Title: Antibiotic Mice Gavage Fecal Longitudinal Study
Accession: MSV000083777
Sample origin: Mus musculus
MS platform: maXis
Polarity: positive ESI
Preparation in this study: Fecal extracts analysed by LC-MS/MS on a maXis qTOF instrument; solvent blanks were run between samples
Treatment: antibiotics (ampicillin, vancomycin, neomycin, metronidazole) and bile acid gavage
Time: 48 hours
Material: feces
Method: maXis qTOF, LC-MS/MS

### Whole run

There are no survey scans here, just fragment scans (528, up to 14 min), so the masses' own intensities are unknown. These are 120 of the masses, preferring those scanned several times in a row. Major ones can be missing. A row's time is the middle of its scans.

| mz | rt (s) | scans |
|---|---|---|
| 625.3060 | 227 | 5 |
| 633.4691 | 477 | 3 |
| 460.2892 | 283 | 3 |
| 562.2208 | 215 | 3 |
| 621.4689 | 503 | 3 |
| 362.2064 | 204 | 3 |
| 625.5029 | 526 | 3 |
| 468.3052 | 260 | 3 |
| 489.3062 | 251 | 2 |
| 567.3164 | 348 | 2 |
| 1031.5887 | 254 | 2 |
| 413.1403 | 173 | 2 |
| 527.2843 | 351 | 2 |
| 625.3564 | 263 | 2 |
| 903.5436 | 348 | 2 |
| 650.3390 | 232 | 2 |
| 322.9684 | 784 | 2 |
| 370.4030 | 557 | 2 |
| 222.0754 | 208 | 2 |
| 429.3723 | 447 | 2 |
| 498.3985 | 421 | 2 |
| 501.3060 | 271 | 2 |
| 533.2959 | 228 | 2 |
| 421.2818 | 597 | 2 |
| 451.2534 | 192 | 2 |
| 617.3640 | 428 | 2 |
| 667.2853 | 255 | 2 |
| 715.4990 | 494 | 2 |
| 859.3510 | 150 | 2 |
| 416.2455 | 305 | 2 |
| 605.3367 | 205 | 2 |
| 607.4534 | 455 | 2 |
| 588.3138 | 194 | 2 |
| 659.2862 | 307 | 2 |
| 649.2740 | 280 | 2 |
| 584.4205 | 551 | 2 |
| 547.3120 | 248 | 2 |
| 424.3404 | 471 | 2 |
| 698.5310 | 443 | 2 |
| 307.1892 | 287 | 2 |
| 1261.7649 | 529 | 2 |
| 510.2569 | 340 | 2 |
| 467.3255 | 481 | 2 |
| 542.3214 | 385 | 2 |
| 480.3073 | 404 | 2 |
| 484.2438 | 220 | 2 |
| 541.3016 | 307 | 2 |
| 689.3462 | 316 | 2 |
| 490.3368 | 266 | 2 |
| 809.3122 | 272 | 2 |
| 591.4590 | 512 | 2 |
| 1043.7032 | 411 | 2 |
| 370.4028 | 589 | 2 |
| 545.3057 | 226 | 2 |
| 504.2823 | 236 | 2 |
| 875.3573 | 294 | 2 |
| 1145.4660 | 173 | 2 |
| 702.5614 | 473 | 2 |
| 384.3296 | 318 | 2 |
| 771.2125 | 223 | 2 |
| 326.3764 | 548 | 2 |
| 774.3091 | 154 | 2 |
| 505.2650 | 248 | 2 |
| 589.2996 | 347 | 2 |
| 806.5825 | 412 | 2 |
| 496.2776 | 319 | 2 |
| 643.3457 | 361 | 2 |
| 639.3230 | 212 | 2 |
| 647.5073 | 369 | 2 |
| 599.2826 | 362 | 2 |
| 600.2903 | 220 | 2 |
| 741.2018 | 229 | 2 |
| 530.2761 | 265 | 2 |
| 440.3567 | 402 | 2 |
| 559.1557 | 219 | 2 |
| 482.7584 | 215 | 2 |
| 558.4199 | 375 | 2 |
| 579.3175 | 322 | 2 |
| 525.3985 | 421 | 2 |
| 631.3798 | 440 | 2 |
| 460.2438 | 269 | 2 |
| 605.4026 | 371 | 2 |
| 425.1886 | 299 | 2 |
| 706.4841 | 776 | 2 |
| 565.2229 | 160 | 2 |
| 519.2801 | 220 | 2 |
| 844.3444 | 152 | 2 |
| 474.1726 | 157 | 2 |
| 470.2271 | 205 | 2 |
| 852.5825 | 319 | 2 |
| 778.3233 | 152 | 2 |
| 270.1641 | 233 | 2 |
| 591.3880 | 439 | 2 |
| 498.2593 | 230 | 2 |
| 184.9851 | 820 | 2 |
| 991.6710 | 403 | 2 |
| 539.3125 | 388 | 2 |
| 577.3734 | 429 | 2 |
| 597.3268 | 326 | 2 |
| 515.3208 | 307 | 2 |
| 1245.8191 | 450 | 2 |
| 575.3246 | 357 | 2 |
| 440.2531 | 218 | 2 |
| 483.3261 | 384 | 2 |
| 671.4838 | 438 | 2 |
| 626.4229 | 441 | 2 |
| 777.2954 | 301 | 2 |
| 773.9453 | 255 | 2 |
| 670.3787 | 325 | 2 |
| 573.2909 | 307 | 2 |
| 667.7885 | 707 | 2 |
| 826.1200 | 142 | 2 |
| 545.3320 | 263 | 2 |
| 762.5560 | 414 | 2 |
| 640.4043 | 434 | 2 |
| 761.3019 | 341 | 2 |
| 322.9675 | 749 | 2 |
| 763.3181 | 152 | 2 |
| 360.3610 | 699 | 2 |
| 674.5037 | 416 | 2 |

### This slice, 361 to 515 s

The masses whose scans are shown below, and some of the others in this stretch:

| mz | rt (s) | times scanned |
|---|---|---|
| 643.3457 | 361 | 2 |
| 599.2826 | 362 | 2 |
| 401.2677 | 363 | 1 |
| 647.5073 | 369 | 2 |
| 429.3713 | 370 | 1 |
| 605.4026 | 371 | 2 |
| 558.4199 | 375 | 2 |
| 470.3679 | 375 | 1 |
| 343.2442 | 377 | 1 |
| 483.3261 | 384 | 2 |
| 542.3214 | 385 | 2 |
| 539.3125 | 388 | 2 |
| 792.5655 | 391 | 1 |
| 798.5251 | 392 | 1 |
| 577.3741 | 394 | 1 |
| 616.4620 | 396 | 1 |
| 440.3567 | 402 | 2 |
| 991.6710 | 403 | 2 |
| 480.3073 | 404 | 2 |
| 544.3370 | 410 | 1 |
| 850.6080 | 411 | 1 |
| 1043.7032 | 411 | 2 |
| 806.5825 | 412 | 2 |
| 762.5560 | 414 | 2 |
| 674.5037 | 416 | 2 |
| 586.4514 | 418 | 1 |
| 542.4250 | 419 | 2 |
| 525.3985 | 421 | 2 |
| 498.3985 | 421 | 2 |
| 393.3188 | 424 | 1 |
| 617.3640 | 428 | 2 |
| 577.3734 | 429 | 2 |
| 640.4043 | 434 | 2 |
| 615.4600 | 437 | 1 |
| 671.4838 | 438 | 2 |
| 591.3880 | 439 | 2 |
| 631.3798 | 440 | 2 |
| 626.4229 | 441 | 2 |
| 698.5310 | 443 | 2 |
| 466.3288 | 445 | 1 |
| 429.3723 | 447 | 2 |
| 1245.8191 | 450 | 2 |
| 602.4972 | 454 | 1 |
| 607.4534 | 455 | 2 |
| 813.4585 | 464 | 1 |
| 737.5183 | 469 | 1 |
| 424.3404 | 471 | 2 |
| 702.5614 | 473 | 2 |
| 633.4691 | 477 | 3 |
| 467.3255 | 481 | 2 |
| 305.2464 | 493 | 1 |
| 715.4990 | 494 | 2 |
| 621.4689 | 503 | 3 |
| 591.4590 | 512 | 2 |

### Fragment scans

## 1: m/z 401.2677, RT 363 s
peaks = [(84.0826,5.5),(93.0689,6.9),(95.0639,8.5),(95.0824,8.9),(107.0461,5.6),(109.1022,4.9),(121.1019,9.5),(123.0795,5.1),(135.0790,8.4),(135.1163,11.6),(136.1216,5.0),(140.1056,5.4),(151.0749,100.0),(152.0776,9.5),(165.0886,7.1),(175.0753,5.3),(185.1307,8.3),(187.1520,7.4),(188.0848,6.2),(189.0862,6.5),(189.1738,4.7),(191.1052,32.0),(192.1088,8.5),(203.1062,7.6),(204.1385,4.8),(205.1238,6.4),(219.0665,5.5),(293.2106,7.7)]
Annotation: Assigned ions: 191.1052 C12H15O2+, 151.0749 C9H11O2+. C25H37O4+; most likely C25H36O4 as [M+H]+. No structure assigned. Likely class: Prenol lipids.
Candidates for C25H36O4 [M+H]+, with the chance of each: 11'-carboxy-gamma-tocotrienol, CC(=CCCC1(C)CCc2cc(O)c(C)c(C)c2O1)CCC=C(C)CCC(=O)O: 39% | none of these: 61%

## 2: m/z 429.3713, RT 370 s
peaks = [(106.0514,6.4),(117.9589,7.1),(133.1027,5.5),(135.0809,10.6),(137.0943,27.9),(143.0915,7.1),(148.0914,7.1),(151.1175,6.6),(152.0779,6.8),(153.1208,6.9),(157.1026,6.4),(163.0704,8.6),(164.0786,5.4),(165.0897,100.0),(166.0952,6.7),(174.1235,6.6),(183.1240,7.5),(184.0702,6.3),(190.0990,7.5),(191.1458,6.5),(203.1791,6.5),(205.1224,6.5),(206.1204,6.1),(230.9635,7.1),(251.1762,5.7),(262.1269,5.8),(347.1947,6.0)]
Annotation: Peaks explained: 205.1224 C13H17O2+, 203.1791 C15H23+, 165.0897 C10H13O2+, 135.0809 C9H11O+. Composition C29H49O2+; not identified further.

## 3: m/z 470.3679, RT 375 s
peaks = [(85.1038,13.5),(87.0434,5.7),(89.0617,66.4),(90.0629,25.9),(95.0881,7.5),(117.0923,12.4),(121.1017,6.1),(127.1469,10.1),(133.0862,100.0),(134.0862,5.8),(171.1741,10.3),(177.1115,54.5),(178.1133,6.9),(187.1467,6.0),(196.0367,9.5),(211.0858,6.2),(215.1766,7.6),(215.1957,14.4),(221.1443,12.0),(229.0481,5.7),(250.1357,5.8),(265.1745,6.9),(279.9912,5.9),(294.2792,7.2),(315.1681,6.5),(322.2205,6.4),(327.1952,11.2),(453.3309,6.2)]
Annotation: Fragments with one fitting formula: 133.0862 C6H13O3+, 127.1469 C9H19+, 121.1017 C9H13+, 87.0434 C4H7O2+.

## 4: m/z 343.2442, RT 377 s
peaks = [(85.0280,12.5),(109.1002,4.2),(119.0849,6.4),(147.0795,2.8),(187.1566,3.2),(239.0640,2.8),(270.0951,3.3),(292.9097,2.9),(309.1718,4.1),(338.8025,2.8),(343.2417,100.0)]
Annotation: Fragments with one fitting formula: 119.0849 C9H11+, 109.1002 C8H13+, 85.0280 C4H5O2+.

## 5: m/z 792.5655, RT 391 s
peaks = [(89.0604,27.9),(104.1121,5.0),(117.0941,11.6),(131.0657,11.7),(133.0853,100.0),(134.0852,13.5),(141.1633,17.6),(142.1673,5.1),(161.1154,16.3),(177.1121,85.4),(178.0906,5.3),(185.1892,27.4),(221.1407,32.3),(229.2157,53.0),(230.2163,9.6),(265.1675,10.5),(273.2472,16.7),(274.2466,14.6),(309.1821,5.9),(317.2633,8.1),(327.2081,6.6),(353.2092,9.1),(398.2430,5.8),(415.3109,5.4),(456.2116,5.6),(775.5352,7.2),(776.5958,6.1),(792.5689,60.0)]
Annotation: Fragment formulas: 229.2157 C14H29O2+, 177.1121 C8H17O4+, 133.0853 C6H13O3+, 89.0604 C4H9O2+. Composition C38H82NO15+; not identified further. Likely class: Organooxygen compounds.

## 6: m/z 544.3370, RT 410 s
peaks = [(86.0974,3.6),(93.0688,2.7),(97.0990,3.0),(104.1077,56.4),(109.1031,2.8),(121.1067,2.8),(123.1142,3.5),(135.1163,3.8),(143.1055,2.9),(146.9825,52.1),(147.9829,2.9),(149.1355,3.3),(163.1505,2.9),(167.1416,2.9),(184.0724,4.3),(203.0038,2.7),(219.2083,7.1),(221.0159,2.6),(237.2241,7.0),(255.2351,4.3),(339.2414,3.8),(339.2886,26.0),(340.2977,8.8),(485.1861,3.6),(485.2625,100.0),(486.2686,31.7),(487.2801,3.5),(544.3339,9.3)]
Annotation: Assigned product ions: 485.2625 C23H43NaO7P+, 146.9825 C2H5NaO4P+, 104.1077 C5H14NO+. Composition C26H52NNaO7P+; not identified further. Likely class: Glycerophospholipids.

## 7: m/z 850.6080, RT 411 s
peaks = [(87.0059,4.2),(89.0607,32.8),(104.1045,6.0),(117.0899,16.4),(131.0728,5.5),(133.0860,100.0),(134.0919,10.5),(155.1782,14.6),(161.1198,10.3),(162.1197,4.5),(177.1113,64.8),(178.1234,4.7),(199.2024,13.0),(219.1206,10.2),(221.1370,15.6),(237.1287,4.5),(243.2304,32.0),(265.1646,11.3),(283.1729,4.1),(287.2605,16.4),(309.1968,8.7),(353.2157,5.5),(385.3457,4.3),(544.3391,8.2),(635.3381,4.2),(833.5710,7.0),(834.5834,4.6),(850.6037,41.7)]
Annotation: C41H88NO16+; most likely C41H84O16 as [M+NH4]+. No structure assigned. Likely class: Organooxygen compounds.
Candidates for C41H84O16 [M+NH4]+, with the chance of each: CCCCCCCCCCCOCCOCCOCCOCCOCCOCCOCCOCCOCCOCCOCCOCCOCCOCCOCCO: 45% | none of these: 55%

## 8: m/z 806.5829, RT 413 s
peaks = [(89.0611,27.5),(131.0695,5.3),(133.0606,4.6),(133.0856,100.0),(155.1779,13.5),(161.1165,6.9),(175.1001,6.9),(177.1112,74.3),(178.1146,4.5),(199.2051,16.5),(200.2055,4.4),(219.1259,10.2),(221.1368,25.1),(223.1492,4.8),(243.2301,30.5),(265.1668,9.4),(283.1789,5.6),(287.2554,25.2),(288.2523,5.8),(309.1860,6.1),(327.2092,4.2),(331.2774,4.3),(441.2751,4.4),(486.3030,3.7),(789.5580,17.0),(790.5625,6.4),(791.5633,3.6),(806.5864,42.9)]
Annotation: Fragments: 243.2301 C15H31O2+, 177.1112 C8H17O4+, 133.0856 C6H13O3+. C39H84NO15+; most likely C39H80O15 as [M+NH4]+. No structure assigned. Likely class: Organooxygen compounds.
Candidates for C39H80O15 [M+NH4]+, with the chance of each: CCCCCCCCCCCOCCOCCOCCOCCOCCOCCOCCOCCOCCOCCOCCOCCOCCOCCO: 46% | CCCCCCCCC(C)COCCOCCOCCOCCOCCOCCOCCOCCOCCOCCOCCOCCOCCOCCO (in silico): 3% | none of these: 51%

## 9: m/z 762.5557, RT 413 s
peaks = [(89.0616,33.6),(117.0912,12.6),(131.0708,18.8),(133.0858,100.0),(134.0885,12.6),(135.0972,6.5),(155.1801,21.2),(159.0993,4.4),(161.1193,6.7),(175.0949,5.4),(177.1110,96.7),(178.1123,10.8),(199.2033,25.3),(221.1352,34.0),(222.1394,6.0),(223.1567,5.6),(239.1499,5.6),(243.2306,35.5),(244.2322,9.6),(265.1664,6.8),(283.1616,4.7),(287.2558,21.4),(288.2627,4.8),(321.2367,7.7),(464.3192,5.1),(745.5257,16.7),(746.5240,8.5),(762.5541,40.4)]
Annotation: Assigned product ions: 243.2306 C15H31O2+, 177.1110 C8H17O4+, 133.0858 C6H13O3+. C37H80NO14+; most likely C37H76O14 as [M+NH4]+. No structure assigned. Likely class: Organooxygen compounds.
Candidates for C37H76O14 [M+NH4]+, with the chance of each: CCCCCCCCCCCOCCOCCOCCOCCOCCOCCOCCOCCOCCOCCOCCOCCOCCO: 50% | none of these: 50%

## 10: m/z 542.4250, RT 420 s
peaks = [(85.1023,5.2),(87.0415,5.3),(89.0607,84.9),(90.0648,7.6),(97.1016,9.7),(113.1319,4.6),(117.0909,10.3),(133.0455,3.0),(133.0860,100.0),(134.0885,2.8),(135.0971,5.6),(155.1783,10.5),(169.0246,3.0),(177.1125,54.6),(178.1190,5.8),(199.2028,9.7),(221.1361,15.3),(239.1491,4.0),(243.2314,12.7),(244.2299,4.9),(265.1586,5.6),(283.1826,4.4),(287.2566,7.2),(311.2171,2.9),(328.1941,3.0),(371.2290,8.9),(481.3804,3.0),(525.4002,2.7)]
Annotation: Assigned ions: 243.2314 C15H31O2+, 177.1125 C8H17O4+, 133.0860 C6H13O3+. C27H60NO9+; most likely C27H56O9 as [M+NH4]+. No structure assigned. Likely class: Organooxygen compounds.
Candidates for C27H56O9 [M+NH4]+, with the chance of each: CCCCCCCCCCCOCCOCCOCCOCCOCCOCCOCCOCCO: 18% | CCCCCCCCCC(C)OCCOCCOCCOCCOCCOCCOCCOCCO (in silico): 10% | CCCCCCCCC(CC)OCCOCCOCCOCCOCCOCCOCCOCCO (in silico): 4% | none of these: 68%

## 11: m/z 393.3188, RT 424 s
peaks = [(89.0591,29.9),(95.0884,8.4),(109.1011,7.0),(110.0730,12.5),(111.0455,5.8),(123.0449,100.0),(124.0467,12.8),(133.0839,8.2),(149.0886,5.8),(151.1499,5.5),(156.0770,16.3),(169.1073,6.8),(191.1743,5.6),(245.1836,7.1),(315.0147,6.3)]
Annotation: Fragments with one fitting formula: 123.0449 C7H7O2+, 109.1011 C8H13+, 89.0591 C4H9O2+.

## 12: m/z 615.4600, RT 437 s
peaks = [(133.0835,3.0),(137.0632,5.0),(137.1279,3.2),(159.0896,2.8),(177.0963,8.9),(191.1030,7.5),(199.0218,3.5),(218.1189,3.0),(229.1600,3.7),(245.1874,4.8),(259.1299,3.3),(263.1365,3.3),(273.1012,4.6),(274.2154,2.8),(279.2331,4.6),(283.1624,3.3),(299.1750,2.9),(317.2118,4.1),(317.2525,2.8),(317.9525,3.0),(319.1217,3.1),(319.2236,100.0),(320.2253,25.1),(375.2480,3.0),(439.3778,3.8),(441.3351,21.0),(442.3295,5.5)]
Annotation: Fragments: 441.3351 C27H46NaO3+, 319.2236 C18H32NaO3+, 245.1874 C15H26NaO+, 191.1030 C10H16NaO2+. Composition C36H64NaO6+; not identified further.

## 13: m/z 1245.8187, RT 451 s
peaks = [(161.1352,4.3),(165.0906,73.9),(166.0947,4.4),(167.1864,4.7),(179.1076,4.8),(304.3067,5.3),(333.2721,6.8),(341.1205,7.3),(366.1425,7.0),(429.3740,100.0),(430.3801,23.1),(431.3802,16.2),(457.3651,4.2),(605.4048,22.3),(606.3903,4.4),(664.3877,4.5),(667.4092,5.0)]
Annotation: Peaks explained: 457.3651 C30H49O3+, 429.3740 C29H49O2+, 341.1205 C16H21O8+, 165.0906 C10H13O2+. Tentative composition C70H117O18+.

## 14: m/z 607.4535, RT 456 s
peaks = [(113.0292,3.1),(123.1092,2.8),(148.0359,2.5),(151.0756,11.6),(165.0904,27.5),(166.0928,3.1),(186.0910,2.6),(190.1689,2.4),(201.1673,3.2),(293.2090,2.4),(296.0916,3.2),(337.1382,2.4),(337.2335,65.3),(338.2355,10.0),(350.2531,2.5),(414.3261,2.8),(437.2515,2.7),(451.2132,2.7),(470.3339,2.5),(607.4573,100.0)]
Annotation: Assigned product ions: 337.2335 C18H34NaO4+, 165.0904 C10H13O2+. Tentative composition C34H64NaO7+.

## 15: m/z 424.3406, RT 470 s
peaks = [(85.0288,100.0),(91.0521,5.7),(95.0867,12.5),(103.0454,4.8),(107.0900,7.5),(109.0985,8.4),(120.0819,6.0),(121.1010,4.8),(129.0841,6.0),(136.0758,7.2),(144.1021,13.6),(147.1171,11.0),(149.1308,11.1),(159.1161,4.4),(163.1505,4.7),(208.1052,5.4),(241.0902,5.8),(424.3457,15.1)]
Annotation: Composition C25H46NO4+; not identified further. A better scan would help confirm this.

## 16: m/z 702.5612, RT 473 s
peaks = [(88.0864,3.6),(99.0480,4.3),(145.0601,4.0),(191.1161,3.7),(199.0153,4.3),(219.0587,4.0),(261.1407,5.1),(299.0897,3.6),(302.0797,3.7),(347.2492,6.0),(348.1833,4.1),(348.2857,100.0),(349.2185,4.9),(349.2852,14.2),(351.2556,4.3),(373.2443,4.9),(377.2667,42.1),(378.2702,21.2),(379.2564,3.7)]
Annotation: Tentative composition C43H76NO6+. A better scan would help confirm this.

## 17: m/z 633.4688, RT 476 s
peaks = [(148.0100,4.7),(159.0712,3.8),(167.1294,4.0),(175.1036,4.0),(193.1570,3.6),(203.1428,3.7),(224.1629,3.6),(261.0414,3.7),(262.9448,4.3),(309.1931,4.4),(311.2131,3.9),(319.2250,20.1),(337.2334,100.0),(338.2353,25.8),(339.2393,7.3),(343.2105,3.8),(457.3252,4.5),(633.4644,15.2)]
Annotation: Tentative composition C36H66NaO7+.
Candidates for C36H66O7 [M+Na]+, with the chance of each: CCCCCC=CCC(O)C(O)CCCCCCCC(=O)OC(CCCCCCCC(=O)O)C(O)CC=CCCCCC (in silico): 6% | CCCCCC=CCC(O)C(O)CCCCCCCC(=O)OC(CC=CCCCCC)C(O)CCCCCCCC(=O)O (in silico): 3% | CCCCCCC(O)CC=CCCCCCCC(O)C(=O)OC(CCCCCCC=CCC(O)CCCCCC)C(=O)O (in silico): 3% | none of these: 88%

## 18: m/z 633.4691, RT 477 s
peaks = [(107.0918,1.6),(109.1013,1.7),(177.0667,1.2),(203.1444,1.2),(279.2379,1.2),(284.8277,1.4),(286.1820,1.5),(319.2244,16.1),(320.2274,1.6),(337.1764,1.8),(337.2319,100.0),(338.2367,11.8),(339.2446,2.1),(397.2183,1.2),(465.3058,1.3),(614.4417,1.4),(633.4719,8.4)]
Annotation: Tentative composition C36H66NaO7+. A better scan would help confirm this.

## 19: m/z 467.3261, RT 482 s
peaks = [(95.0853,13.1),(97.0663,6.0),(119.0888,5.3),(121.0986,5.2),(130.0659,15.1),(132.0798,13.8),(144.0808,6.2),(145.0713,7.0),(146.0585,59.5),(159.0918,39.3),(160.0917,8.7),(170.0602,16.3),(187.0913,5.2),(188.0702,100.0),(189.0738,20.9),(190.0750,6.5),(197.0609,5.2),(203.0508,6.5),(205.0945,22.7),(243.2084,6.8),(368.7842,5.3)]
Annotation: Composition C29H43N2O3+; not identified further. Likely class: Carboxylic acids and derivatives. A better scan would help confirm this.

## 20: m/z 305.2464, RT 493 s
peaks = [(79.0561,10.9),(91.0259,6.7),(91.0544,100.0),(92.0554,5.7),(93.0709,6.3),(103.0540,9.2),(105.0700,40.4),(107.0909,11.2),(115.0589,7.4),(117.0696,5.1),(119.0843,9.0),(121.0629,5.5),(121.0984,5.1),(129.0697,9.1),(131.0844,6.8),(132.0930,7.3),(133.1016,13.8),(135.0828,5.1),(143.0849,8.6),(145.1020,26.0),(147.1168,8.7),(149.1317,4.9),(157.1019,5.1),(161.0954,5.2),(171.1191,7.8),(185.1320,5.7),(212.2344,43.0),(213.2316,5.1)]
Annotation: Assigned ions: 105.0700 C8H9+, 91.0544 C7H7+. Composition C20H33O2+; not identified further.
Candidates for C20H32O2 [M+H]+, with the chance of each: Drostanolone, CC1CC2(C)C(CCC3C4CCC(O)C4(C)CCC32)CC1=O: 34% | none of these: 66%

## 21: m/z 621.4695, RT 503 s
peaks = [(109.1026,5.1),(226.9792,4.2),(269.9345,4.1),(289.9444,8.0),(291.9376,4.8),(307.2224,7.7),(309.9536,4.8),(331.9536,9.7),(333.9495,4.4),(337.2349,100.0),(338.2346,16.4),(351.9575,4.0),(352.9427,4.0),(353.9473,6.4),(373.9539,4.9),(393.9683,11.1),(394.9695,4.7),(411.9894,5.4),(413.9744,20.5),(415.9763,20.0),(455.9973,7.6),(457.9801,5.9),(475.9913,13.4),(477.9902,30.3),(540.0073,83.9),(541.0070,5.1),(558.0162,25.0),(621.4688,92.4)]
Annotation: Tentative composition C35H66NaO7+. A better scan would help confirm this. Some main peaks are unassigned, so the spectrum may be mixed.

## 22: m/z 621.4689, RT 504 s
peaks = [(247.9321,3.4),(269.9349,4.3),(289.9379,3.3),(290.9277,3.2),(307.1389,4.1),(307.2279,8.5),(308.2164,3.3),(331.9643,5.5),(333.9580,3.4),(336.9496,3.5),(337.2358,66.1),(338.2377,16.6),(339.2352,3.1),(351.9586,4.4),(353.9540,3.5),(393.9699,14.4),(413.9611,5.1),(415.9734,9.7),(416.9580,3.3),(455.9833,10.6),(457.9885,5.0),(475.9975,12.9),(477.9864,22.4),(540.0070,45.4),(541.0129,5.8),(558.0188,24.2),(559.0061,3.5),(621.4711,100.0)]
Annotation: Tentative composition C35H66NaO7+. A better scan would help confirm this.

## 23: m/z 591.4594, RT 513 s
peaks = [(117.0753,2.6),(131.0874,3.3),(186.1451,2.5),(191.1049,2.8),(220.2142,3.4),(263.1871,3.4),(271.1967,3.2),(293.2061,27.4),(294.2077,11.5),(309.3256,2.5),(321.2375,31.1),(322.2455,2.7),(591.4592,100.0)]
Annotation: Tentative composition C34H64NaO6+. A better scan would help confirm this.

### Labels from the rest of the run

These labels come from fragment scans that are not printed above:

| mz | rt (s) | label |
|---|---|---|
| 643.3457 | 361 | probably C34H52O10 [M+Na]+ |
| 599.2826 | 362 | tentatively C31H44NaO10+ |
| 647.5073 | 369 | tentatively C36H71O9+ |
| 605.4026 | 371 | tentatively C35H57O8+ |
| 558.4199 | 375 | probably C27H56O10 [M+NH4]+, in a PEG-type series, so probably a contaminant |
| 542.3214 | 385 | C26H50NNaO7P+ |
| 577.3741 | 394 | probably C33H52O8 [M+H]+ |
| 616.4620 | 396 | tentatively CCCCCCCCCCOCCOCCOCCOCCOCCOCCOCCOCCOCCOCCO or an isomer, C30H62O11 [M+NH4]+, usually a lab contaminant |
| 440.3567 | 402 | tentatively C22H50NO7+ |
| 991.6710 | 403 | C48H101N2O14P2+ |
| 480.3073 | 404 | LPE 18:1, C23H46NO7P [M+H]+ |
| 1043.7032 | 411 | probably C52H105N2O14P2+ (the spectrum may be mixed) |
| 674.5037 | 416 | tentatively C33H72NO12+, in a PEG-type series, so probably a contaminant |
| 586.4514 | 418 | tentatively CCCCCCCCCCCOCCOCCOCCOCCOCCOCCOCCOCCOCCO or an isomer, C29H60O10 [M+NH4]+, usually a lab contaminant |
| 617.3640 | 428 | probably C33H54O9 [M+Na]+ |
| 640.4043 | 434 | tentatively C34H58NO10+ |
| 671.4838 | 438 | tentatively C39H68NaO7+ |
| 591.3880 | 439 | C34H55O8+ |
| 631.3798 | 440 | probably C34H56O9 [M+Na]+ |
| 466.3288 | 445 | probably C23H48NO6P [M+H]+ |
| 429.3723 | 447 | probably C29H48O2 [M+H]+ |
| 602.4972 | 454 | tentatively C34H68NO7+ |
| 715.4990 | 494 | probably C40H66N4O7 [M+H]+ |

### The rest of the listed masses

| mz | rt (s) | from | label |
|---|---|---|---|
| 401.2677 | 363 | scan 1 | probably C25H36O4 [M+H]+ |
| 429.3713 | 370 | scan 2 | C29H49O2+ |
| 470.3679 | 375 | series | probably an ethoxylated polymer, one of a series with steps of C2H4O |
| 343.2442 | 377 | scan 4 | no label |
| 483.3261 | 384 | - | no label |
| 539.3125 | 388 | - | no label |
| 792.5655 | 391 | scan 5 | C38H82NO15+ |
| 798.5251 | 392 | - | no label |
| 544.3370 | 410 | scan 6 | C26H52NNaO7P+ |
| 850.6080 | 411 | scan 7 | probably C41H84O16 [M+NH4]+, in a PEG-type series, so probably a contaminant |
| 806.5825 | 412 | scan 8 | probably C39H80O15 [M+NH4]+, in a PEG-type series, so probably a contaminant |
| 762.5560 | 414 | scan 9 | probably C37H76O14 [M+NH4]+, in a PEG-type series, so probably a contaminant |
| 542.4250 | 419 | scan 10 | probably C27H56O9 [M+NH4]+, in a PEG-type series, so probably a contaminant |
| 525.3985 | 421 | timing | probably [M+H]+ of the molecule that gives 542.4250 (C27H56O9), in a PEG-type series, so probably a contaminant |
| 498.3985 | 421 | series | probably an ethoxylated polymer, one of a series with steps of C2H4O |
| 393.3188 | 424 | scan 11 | no label |
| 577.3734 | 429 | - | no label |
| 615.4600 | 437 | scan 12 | C36H64NaO6+ |
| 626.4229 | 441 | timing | probably [M+NH4]+ of the molecule that gives 631.3798 (C34H56O9) |
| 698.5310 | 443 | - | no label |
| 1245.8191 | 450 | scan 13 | tentatively C70H117O18+ |
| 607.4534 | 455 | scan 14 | tentatively C34H64NaO7+ |
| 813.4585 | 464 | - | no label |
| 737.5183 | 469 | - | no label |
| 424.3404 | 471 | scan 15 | probably C25H46NO4+ |
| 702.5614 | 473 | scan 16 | tentatively C43H76NO6+ |
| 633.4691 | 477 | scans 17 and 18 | tentatively C36H66NaO7+ |
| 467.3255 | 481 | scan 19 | probably C29H43N2O3+ |
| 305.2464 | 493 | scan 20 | C20H33O2+ |
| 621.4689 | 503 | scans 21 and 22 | tentatively C35H66NaO7+ (the spectrum may be mixed) |
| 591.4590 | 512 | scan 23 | tentatively C34H64NaO6+ |

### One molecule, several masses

- At 419 s, 2 masses probably come from one molecule, C27H56O9, in a PEG-type series, so probably a contaminant: 542.4250 [M+NH4]+ and 525.3985 [M+H]+.
- At 440 s, 2 masses probably come from one molecule, C34H56O9: 631.3798 [M+Na]+ and 626.4229 [M+NH4]+.